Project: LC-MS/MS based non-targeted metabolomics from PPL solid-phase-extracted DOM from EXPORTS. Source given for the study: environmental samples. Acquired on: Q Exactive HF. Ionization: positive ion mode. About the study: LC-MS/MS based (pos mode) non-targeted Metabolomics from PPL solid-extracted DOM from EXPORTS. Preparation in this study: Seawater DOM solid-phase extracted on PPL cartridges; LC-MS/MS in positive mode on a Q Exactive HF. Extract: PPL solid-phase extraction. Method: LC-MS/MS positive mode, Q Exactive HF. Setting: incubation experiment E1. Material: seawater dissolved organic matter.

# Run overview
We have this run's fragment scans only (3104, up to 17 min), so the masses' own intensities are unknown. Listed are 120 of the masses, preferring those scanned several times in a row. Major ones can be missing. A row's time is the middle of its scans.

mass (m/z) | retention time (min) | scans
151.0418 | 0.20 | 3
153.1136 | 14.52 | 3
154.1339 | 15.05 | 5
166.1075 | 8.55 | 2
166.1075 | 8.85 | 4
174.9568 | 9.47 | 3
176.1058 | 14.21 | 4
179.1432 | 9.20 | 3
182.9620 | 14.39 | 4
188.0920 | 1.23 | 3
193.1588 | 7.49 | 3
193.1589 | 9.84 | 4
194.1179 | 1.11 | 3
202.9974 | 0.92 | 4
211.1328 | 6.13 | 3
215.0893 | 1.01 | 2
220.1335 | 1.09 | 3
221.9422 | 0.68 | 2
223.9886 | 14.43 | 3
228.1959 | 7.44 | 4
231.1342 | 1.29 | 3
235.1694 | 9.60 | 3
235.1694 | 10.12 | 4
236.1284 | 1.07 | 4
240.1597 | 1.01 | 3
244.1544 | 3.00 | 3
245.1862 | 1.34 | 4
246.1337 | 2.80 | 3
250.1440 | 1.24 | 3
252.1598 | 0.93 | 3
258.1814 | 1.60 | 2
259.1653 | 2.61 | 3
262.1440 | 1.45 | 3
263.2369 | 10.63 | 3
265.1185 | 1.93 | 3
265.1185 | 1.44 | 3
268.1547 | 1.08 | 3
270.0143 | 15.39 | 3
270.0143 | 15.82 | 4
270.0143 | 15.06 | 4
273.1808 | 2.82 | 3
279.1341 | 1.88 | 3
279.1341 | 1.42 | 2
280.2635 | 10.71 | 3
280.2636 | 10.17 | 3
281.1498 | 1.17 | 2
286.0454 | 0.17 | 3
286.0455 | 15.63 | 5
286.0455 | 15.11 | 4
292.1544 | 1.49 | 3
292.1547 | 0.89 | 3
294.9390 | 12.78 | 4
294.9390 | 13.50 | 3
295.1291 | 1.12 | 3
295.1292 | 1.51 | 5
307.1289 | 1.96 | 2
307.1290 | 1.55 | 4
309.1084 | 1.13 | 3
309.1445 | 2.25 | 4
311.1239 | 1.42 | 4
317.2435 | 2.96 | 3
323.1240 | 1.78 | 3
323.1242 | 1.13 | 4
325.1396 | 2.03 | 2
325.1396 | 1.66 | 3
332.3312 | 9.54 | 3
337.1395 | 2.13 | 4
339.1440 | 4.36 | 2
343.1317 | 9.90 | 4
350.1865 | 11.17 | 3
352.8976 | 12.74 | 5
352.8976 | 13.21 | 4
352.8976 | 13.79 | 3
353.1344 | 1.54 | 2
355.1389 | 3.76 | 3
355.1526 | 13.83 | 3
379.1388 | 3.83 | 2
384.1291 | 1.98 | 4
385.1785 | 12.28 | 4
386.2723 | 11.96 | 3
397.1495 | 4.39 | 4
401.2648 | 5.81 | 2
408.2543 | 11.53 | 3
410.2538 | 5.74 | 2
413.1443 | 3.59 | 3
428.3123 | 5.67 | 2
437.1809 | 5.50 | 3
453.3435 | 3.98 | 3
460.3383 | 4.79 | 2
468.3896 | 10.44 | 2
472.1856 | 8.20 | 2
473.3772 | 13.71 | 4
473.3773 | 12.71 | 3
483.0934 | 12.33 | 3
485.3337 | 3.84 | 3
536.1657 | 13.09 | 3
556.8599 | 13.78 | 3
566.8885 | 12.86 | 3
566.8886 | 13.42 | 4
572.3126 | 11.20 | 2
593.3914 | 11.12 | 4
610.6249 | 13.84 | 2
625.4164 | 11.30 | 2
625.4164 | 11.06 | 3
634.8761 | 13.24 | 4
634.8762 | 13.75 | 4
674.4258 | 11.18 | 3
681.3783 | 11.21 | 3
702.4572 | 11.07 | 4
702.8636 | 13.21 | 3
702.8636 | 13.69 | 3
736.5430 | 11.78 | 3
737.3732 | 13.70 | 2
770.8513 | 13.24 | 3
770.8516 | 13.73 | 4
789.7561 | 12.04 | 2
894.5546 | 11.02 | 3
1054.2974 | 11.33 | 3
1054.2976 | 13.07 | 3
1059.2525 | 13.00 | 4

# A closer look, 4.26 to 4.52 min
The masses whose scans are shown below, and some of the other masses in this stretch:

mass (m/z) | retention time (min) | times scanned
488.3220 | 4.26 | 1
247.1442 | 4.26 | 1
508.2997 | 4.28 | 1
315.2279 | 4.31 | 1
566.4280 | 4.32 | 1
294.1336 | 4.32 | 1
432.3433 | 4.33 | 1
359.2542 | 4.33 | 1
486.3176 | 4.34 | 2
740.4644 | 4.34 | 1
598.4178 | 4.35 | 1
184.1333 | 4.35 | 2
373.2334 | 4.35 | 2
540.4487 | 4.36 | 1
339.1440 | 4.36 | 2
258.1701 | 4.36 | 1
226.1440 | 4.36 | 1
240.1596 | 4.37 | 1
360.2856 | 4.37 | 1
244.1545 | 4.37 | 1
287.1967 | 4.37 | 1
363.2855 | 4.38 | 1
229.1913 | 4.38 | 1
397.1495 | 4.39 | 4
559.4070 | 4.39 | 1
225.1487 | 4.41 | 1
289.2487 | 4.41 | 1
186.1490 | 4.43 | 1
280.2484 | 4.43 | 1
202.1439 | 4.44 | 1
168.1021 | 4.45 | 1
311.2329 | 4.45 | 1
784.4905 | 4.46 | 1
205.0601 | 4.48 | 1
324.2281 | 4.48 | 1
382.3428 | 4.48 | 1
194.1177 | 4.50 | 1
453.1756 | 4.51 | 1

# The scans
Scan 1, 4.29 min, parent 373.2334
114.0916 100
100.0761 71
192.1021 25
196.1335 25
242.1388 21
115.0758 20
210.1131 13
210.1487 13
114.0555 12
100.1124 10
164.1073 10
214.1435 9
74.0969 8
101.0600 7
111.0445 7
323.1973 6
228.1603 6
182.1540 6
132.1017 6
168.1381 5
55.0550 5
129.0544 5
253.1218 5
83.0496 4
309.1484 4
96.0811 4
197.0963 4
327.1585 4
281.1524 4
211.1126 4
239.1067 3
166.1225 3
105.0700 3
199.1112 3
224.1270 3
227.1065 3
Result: Tentatively O=C(O)CCCCCNC(=O)CCCCC(=O)NCCCCCC(=O)O (C18H32N2O6, [M+H]+).
Chance of each structure for C18H32N2O6 [M+H]+: O=C(O)CCCCCNC(=O)CCCCC(=O)NCCCCCC(=O)O, p=0.55; something else, p=0.45
Annotated peaks: m/z 55.0550 C4H7+; m/z 74.0969 C4H12N+; m/z 83.0496 C5H7O+; m/z 96.0811 C6H10N+; m/z 100.0761 C5H10NO+; m/z 100.1124 C6H14N+; m/z 101.0600 C5H9O2+; m/z 111.0445 C6H7O2+; m/z 114.0555 C5H8NO2+; m/z 114.0916 C6H12NO+; m/z 115.0758 C6H11O2+; m/z 129.0544 C6H9O3+; m/z 132.1017 C6H14NO2+; m/z 164.1073 C10H14NO+; m/z 168.1381 C10H18NO+; m/z 182.1540 C11H20NO+ loss of C7H13NO5; m/z 192.1021 C11H14NO2+; m/z 196.1335 C11H18NO2+ loss of C7H15NO4; m/z 210.1131 C11H16NO3+ loss of C7H17NO3; m/z 210.1487 C12H20NO2+ loss of C6H13NO4; m/z 214.1435 C11H20NO3+ loss of C7H13NO3; m/z 228.1603 C12H22NO3+ loss of C6H11NO3; m/z 242.1388 C12H20NO4+ loss of C6H13NO2; m/z 323.1973 C17H27N2O4+

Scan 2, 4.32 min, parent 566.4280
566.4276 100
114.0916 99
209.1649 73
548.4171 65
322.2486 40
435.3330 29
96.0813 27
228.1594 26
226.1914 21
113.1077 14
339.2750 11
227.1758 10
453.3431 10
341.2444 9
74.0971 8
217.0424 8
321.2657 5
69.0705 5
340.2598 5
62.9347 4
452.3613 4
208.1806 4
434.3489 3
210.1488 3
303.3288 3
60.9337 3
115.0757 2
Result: Tentatively O=C1CCCCCNC(=O)CCCCCNC(=O)CCCCCNC(=O)CCCCCNC(=O)CCCCCN1 (C30H55N5O5, [M+H]+).
Chance of each structure for C30H55N5O5 [M+H]+: O=C1CCCCCNC(=O)CCCCCNC(=O)CCCCCNC(=O)CCCCCNC(=O)CCCCCN1, p=0.58; something else, p=0.42
Annotated peaks: m/z 69.0705 C5H9+; m/z 74.0971 C4H12N+; m/z 96.0813 C6H10N+; m/z 113.1077 C6H13N2+; m/z 114.0916 C6H12NO+; m/z 209.1649 C12H21N2O+; m/z 226.1914 C12H24N3O+; m/z 227.1758 C12H23N2O2+; m/z 228.1594 C12H22NO3+; m/z 321.2657 C18H33N4O+; m/z 340.2598 C18H34N3O3+; m/z 341.2444 C18H33N2O4+; m/z 435.3330 C24H43N4O3+ loss of C6H13NO2; m/z 548.4171 C30H54N5O4+ loss of H2O; m/z 566.4276 precursor

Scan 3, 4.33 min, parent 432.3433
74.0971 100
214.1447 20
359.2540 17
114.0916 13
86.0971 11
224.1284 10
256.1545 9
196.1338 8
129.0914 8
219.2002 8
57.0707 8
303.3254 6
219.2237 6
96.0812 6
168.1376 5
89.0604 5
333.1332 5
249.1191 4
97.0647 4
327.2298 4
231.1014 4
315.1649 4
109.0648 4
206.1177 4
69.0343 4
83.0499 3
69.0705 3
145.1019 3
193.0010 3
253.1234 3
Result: Ranked ion formulas (unconfirmed): C22H46N3O5+, score 0.17. Small ions: 129.0914 C7H13O2+, 114.0916 C6H12NO+, 96.0812 C6H10N+, 89.0604 C4H9O2+, 86.0971 C5H12N+, 74.0971 C4H12N+.

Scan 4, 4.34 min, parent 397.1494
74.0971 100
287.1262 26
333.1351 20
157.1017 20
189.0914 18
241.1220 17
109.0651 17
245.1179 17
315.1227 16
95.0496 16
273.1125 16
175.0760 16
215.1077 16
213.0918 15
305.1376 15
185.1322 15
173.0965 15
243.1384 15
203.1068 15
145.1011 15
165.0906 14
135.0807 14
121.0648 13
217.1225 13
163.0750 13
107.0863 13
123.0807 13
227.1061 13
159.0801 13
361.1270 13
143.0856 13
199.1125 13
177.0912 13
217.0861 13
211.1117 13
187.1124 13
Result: Likely formula C19H24O9 ([M+H]+, ion C19H25O9+).
Annotated peaks: m/z 95.0496 C6H7O+; m/z 107.0863 C8H11+; m/z 109.0651 C7H9O+; m/z 121.0648 C8H9O+; m/z 123.0807 C8H11O+; m/z 135.0807 C9H11O+; m/z 143.0856 C11H11+; m/z 145.1011 C11H13+; m/z 157.1017 C12H13+; m/z 159.0801 C11H11O+; m/z 163.0750 C10H11O2+; m/z 165.0906 C10H13O2+; m/z 173.0965 C12H13O+; m/z 175.0760 C11H11O2+; m/z 177.0912 C11H13O2+; m/z 185.1322 C14H17+; m/z 187.1124 C13H15O+; m/z 189.0914 C12H13O2+; m/z 199.1125 C14H15O+ loss of C5H10O8; m/z 203.1068 C13H15O2+ loss of C6H10O7; m/z 211.1117 C15H15O+ loss of C4H10O8; m/z 213.0918 C14H13O2+ loss of C5H12O7; m/z 215.1077 C14H15O2+ loss of C5H10O7; m/z 217.0861 C13H13O3+ loss of C6H12O6; m/z 217.1225 C14H17O2+ loss of C5H8O7; m/z 243.1384 C16H19O2+ loss of C3H6O7; m/z 245.1179 C15H17O3+ loss of C4H8O6; m/z 273.1125 C16H17O4+ loss of C3H8O5; m/z 315.1227 C18H19O5+; m/z 333.1351 C18H21O6+ loss of CH2O2 + H2O

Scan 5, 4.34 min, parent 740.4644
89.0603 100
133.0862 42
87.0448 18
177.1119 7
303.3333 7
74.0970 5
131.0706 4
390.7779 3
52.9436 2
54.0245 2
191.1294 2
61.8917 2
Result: [M+NH4]+ of C32H66O17, probably HO-PEG16-OH, OCCOCCOCCOCCOCCOCCOCCOCCOCCOCCOCCOCCOCCOCCOCCOCCO. Class: Organooxygen compounds.
Chance of each structure for C32H66O17 [M+NH4]+: HO-PEG16-OH, OCCOCCOCCOCCOCCOCCOCCOCCOCCOCCOCCOCCOCCOCCOCCOCCO, p=0.83; something else, p=0.17
Annotated peaks: m/z 87.0448 C4H7O2+; m/z 89.0603 C4H9O2+; m/z 131.0706 C6H11O3+; m/z 133.0862 C6H13O3+; m/z 177.1119 C8H17O4+

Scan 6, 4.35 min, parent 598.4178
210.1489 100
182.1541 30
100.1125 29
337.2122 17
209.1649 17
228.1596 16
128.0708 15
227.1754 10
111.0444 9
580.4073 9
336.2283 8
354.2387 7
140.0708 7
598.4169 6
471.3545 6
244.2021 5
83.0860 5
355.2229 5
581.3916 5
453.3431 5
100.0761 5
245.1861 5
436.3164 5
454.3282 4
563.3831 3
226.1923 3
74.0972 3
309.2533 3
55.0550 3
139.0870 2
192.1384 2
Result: Likely formula C30H55N5O7 ([M+H]+, ion C30H56N5O7+).
Annotated peaks: m/z 83.0860 C6H11+; m/z 100.0761 C5H10NO+; m/z 100.1125 C6H14N+; m/z 111.0444 C6H7O2+; m/z 128.0708 C6H10NO2+; m/z 140.0708 C7H10NO2+; m/z 182.1541 C11H20NO+; m/z 209.1649 C12H21N2O+; m/z 210.1489 C12H20NO2+; m/z 227.1754 C12H23N2O2+; m/z 228.1596 C12H22NO3+; m/z 244.2021 C12H26N3O2+; m/z 245.1861 C12H25N2O3+; m/z 336.2283 C18H30N3O3+; m/z 354.2387 C18H32N3O4+; m/z 355.2229 C18H31N2O5+; m/z 454.3282 C24H44N3O5+ loss of C6H12N2O2; m/z 471.3545 C24H47N4O5+ loss of C6H9NO2; m/z 580.4073 C30H54N5O6+ loss of H2O; m/z 581.3916 C30H53N4O7+ loss of NH3; m/z 598.4169 precursor

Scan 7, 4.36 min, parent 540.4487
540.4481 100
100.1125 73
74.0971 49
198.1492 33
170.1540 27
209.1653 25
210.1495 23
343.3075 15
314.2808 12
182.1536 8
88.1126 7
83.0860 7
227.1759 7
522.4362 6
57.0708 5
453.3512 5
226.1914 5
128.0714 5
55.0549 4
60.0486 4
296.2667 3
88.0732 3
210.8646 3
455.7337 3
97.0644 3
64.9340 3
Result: Likely formula C29H57N5O4 ([M+H]+, ion C29H58N5O4+). This scan alone may not settle the call.
Annotated peaks: m/z 55.0549 C4H7+; m/z 57.0708 C4H9+; m/z 74.0971 C4H12N+; m/z 83.0860 C6H11+; m/z 88.1126 C5H14N+; m/z 97.0644 C6H9O+; m/z 100.1125 C6H14N+; m/z 128.0714 C6H10NO2+; m/z 170.1540 C10H20NO+; m/z 182.1536 C11H20NO+; m/z 198.1492 C11H20NO2+; m/z 209.1653 C12H21N2O+; m/z 210.1495 C12H20NO2+; m/z 226.1914 C12H24N3O+; m/z 227.1759 C12H23N2O2+; m/z 314.2808 C17H36N3O2+; m/z 343.3075 C18H39N4O2+ loss of C11H19NO2; m/z 540.4481 precursor

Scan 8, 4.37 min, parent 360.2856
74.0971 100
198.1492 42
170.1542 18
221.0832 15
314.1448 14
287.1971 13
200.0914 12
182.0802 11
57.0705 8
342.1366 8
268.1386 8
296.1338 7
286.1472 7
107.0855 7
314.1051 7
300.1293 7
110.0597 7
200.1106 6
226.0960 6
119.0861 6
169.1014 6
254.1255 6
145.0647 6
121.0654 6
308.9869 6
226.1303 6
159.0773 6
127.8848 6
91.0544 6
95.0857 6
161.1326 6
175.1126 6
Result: Ranked ion formulas (unconfirmed): C18H38N3O4+, score 0.38. Small ions: 170.1542 C10H20NO+, 159.0773 C6H11N2O3+, 121.0654 C8H9O+, 119.0861 C9H11+, 107.0855 C8H11+, 95.0857 C7H11+, 91.0544 C7H7+, 74.0971 C4H12N+, 57.0705 C4H9+.

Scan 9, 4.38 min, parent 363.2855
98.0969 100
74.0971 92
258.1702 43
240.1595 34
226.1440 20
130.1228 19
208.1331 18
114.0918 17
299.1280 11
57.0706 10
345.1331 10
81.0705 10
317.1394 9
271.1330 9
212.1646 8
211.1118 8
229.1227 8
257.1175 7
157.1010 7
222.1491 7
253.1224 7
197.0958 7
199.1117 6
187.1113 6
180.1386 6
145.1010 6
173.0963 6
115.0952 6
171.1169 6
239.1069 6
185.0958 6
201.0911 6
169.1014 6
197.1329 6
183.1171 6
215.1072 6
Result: Ranked ion formulas (unconfirmed): C18H39N2O5+, score 0.30. Small ions: 130.1228 C7H16NO+, 114.0918 C6H12NO+, 98.0969 C6H12N+, 81.0705 C6H9+, 74.0971 C4H12N+.

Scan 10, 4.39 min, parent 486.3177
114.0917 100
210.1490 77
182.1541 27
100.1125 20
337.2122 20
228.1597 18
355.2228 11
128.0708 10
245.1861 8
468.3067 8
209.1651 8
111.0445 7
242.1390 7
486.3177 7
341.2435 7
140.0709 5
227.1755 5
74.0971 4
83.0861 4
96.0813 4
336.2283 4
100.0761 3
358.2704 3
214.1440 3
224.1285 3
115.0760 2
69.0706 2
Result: Tentatively O=C(O)CCCCCNC(=O)CCCCCNC(=O)CCCCCNC(=O)CCCCC(=O)O or a related isomer (C24H43N3O7, [M+H]+). Class: Carboxylic acids and derivatives.
Chance of each structure for C24H43N3O7 [M+H]+: O=C(O)CCCCCNC(=O)CCCCCNC(=O)CCCCCNC(=O)CCCCC(=O)O, p=0.18; something else, p=0.82
Annotated peaks: m/z 74.0971 C4H12N+; m/z 100.1125 C6H14N+; m/z 111.0445 C6H7O2+; m/z 114.0917 C6H12NO+; m/z 128.0708 C6H10NO2+; m/z 140.0709 C7H10NO2+; m/z 182.1541 C11H20NO+; m/z 209.1651 C12H21N2O+; m/z 210.1490 C12H20NO2+; m/z 227.1755 C12H23N2O2+; m/z 228.1597 C12H22NO3+; m/z 242.1390 C12H20NO4+; m/z 245.1861 C12H25N2O3+; m/z 337.2122 C18H29N2O4+ loss of C6H15NO3; m/z 341.2435 C18H33N2O4+ loss of C6H11NO3; m/z 355.2228 C18H31N2O5+ loss of C6H13NO2; m/z 486.3177 precursor

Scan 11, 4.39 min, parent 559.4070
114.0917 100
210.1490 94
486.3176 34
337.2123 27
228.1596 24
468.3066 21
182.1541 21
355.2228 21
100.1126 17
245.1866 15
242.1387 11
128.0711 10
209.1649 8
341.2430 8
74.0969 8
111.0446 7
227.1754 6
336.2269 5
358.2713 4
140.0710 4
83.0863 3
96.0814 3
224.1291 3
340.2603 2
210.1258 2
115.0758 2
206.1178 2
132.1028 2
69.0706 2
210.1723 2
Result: Likely formula C28H51N3O7 ([M+NH4]+, ion C28H55N4O7+).
Annotated peaks: m/z 74.0969 C4H12N+; m/z 100.1126 C6H14N+; m/z 111.0446 C6H7O2+; m/z 114.0917 C6H12NO+; m/z 128.0711 C6H10NO2+; m/z 182.1541 C11H20NO+; m/z 209.1649 C12H21N2O+; m/z 210.1490 C12H20NO2+; m/z 227.1754 C12H23N2O2+; m/z 228.1596 C12H22NO3+; m/z 242.1387 C12H20NO4+; m/z 245.1866 C12H25N2O3+; m/z 355.2228 C18H31N2O5+; m/z 358.2713 C18H36N3O4+; m/z 486.3176 C24H44N3O7+ loss of C4H11N

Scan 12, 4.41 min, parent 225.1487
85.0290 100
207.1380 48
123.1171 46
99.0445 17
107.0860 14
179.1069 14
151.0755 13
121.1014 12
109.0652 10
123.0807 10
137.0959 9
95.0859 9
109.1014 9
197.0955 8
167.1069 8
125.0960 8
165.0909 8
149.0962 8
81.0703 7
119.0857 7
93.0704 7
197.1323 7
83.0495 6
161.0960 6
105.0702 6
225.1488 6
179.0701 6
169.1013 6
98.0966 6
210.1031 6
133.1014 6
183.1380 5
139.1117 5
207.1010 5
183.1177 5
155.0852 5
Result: Ion formula C13H21O3+; adduct and structure open.
Annotated peaks: m/z 81.0703 C6H9+ loss of C7H12O3; m/z 83.0495 C5H7O+ loss of C8H14O2; m/z 85.0290 C4H5O2+ loss of C9H16O; m/z 93.0704 C7H9+ loss of C6H12O3; m/z 95.0859 C7H11+ loss of C6H10O3; m/z 99.0445 C5H7O2+ loss of C8H14O; m/z 105.0702 C8H9+ loss of C5H12O3; m/z 107.0860 C8H11+ loss of C5H10O3; m/z 109.0652 C7H9O+ loss of C6H12O2; m/z 109.1014 C8H13+ loss of C5H8O3; m/z 119.0857 C9H11+ loss of C4H10O3; m/z 121.1014 C9H13+ loss of C4H8O3; m/z 123.0807 C8H11O+ loss of C5H10O2; m/z 123.1171 C9H15+ loss of C4H6O3; m/z 125.0960 C8H13O+ loss of C5H8O2; m/z 133.1014 C10H13+ loss of C3H8O3; m/z 137.0959 C9H13O+ loss of C4H8O2; m/z 139.1117 C9H15O+ loss of C4H6O2; m/z 149.0962 C10H13O+ loss of C3H8O2; m/z 151.0755 C9H11O2+ loss of C4H10O; m/z 155.0852 C12H11+; m/z 161.0960 C11H13O+; m/z 165.0909 C10H13O2+ loss of C3H8O; m/z 167.1069 C10H15O2+ loss of C3H6O; m/z 179.1069 C11H15O2+ loss of C2H6O; m/z 183.1380 C11H19O2+ loss of C2H2O; m/z 207.1380 C13H19O2+ loss of H2O; m/z 225.1488 precursor

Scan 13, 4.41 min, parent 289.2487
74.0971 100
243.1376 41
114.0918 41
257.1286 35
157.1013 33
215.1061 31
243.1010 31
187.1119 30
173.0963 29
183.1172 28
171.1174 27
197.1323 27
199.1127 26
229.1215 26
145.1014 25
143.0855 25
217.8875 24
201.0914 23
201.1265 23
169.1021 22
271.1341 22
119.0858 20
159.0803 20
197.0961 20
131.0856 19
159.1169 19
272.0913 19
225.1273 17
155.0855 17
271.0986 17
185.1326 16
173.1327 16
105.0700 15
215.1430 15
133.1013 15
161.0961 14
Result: Small ions: 114.0918 C6H12NO+, 74.0971 C4H12N+.

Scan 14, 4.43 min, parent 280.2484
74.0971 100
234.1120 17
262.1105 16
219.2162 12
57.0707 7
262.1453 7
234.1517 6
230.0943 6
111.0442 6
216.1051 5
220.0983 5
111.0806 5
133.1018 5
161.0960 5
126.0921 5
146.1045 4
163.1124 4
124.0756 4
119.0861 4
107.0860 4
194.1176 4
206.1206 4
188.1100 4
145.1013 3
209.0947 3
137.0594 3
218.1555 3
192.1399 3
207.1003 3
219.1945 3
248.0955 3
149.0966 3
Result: Small ions: 74.0971 C4H12N+.

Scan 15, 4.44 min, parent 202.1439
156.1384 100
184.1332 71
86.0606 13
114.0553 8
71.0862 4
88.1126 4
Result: Likely formula C10H19NO3 ([M+H]+, ion C10H20NO3+). Class: Fatty Acyls.
Chance of each structure for C10H19NO3 [M+H]+: 5-oxo-5-(pentylamino)pentanoic acid, CCCCCNC(=O)CCCC(=O)O, p=0.06; 5-(3-methylbutylamino)-5-oxopentanoic acid, CC(C)CCNC(=O)CCCC(=O)O, p=0.04; something else, p=0.90
Annotated peaks: m/z 71.0862 C5H11+ loss of C5H9NO3; m/z 86.0606 C4H8NO+ loss of C6H12O2; m/z 88.1126 C5H14N+ loss of C5H6O3; m/z 114.0553 C5H8NO2+ loss of C5H12O; m/z 156.1384 C9H18NO+ loss of CH2O2; m/z 184.1332 C10H18NO2+ loss of H2O

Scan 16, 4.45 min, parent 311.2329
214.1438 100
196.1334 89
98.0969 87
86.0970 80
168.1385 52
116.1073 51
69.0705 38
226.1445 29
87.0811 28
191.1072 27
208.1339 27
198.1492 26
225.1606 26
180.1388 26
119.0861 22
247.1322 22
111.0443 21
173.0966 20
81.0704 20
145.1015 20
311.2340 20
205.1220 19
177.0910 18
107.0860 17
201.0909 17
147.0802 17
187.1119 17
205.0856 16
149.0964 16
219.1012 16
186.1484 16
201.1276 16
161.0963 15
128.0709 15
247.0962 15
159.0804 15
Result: Ranked ion formulas (unconfirmed): C17H31N2O3+, score 0.70. If C17H31N2O3+: fragment formulas: 226.1445 C12H20NO3+, 225.1606 C12H21N2O2+, 214.1438 C11H20NO3+, 208.1339 C12H18NO2+, 201.1276 C14H17O+, 198.1492 C11H20NO2+, 196.1334 C11H18NO2+, 180.1388 C11H18NO+, 168.1385 C10H18NO+, 161.0963 C11H13O+, 159.0804 C11H11O+, 149.0964 C10H13O+, 147.0802 C10H11O+, 145.1015 C11H13+, 128.0709 C6H10NO2+, 119.0861 C9H11+, 116.1073 C6H14NO+, 111.0443 C6H7O2+, 107.0860 C8H11+, 98.0969 C6H12N+, 87.0811 C5H11O+, 86.0970 C5H12N+, 81.0704 C6H9+, 69.0705 C5H9+.

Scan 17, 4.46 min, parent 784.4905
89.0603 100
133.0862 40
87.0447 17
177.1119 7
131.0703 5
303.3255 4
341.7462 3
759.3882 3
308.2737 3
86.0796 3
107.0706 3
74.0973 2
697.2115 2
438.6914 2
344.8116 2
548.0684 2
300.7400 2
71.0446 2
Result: [M+NH4]+ of C34H70O18, probably HO-PEG17-OH, OCCOCCOCCOCCOCCOCCOCCOCCOCCOCCOCCOCCOCCOCCOCCOCCOCCO. Class: Organooxygen compounds.
Chance of each structure for C34H70O18 [M+NH4]+: HO-PEG17-OH, OCCOCCOCCOCCOCCOCCOCCOCCOCCOCCOCCOCCOCCOCCOCCOCCOCCO, p=0.86; something else, p=0.14
Annotated peaks: m/z 87.0447 C4H7O2+; m/z 89.0603 C4H9O2+; m/z 131.0703 C6H11O3+; m/z 133.0862 C6H13O3+; m/z 177.1119 C8H17O4+

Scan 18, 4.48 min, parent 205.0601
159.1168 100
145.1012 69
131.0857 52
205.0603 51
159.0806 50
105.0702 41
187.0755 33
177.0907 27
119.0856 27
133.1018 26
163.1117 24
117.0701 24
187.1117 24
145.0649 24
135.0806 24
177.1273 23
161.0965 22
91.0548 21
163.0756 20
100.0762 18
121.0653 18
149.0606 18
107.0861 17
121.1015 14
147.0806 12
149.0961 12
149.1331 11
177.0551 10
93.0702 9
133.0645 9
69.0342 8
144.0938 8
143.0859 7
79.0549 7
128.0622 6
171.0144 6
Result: Tentative composition C6H15NaO4P+. This ion alone may not settle the call. Some main peaks are unassigned, so the spectrum may be mixed.

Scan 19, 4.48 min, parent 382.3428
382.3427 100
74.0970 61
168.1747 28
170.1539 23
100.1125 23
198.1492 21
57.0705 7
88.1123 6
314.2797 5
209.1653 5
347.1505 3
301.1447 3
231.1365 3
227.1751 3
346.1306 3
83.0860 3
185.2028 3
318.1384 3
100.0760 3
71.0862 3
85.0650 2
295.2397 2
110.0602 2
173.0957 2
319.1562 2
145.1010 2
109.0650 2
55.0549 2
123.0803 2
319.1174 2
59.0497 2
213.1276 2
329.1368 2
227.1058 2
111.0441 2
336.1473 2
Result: Likely formula C22H43N3O2 ([M+H]+, ion C22H44N3O2+).
Annotated peaks: m/z 57.0705 C4H9+; m/z 71.0862 C5H11+; m/z 74.0970 C4H12N+; m/z 83.0860 C6H11+; m/z 85.0650 C5H9O+; m/z 88.1123 C5H14N+; m/z 100.0760 C5H10NO+; m/z 100.1125 C6H14N+; m/z 168.1747 C11H22N+; m/z 170.1539 C10H20NO+; m/z 185.2028 C11H25N2+ loss of C11H19NO2; m/z 198.1492 C11H20NO2+ loss of C11H24N2; m/z 209.1653 C12H21N2O+ loss of C10H23NO; m/z 227.1751 C12H23N2O2+ loss of C10H21N; m/z 382.3427 precursor

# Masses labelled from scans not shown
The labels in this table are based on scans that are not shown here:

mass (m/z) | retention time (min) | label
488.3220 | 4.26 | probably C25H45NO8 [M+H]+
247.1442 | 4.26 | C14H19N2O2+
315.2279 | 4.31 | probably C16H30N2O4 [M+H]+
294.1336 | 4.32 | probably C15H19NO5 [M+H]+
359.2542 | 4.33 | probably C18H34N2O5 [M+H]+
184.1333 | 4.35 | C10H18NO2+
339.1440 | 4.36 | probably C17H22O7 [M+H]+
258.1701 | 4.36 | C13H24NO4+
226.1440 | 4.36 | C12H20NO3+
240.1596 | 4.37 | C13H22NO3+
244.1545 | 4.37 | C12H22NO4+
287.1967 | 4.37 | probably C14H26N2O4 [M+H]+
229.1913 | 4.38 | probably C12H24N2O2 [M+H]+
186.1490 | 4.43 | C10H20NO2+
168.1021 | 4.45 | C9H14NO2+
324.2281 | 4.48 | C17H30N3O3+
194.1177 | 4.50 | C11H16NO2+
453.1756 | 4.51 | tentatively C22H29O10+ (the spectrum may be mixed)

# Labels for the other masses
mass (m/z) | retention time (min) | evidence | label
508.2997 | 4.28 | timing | probably [M+Na]+ of the molecule that gives 486.3176 (C24H43N3O7), usually a lab contaminant
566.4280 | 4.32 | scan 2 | tentatively O=C1CCCCCNC(=O)CCCCCNC(=O)CCCCCNC(=O)CCCCCNC(=O)CCCCCN1, C30H55N5O5 [M+H]+, usually a lab contaminant
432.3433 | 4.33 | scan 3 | no label
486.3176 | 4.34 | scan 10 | tentatively O=C(O)CCCCCNC(=O)CCCCCNC(=O)CCCCCNC(=O)CCCCC(=O)O or an isomer, C24H43N3O7 [M+H]+, usually a lab contaminant
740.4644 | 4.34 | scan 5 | likely HO-PEG16-OH, C32H66O17 [M+NH4]+, usually a lab contaminant
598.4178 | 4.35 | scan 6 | probably C30H55N5O7 [M+H]+
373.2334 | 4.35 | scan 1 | tentatively O=C(O)CCCCCNC(=O)CCCCC(=O)NCCCCCC(=O)O, C18H32N2O6 [M+H]+, usually a lab contaminant
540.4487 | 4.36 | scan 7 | probably C29H57N5O4 [M+H]+
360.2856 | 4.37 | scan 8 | no label
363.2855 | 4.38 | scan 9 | no label
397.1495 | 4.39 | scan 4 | probably C19H24O9 [M+H]+
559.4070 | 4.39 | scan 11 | probably C28H51N3O7 [M+NH4]+
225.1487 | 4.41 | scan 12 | C13H21O3+
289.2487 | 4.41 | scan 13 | no label
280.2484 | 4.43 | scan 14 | no label
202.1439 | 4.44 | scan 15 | probably C10H19NO3 [M+H]+
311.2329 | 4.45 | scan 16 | no label
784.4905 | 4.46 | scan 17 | likely HO-PEG17-OH, C34H70O18 [M+NH4]+, usually a lab contaminant
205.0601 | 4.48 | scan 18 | tentatively C6H15NaO4P+ (the spectrum may be mixed)
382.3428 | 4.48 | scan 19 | probably C22H43N3O2 [M+H]+

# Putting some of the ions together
- At 4.34 min, 2 masses probably come from one molecule, tentatively O=C(O)CCCCCNC(=O)CCCCCNC(=O)CCCCCNC(=O)CCCCC(=O)O or an isomer (C24H43N3O7), usually a lab contaminant: 486.3176 [M+H]+ and 508.2997 [M+Na]+.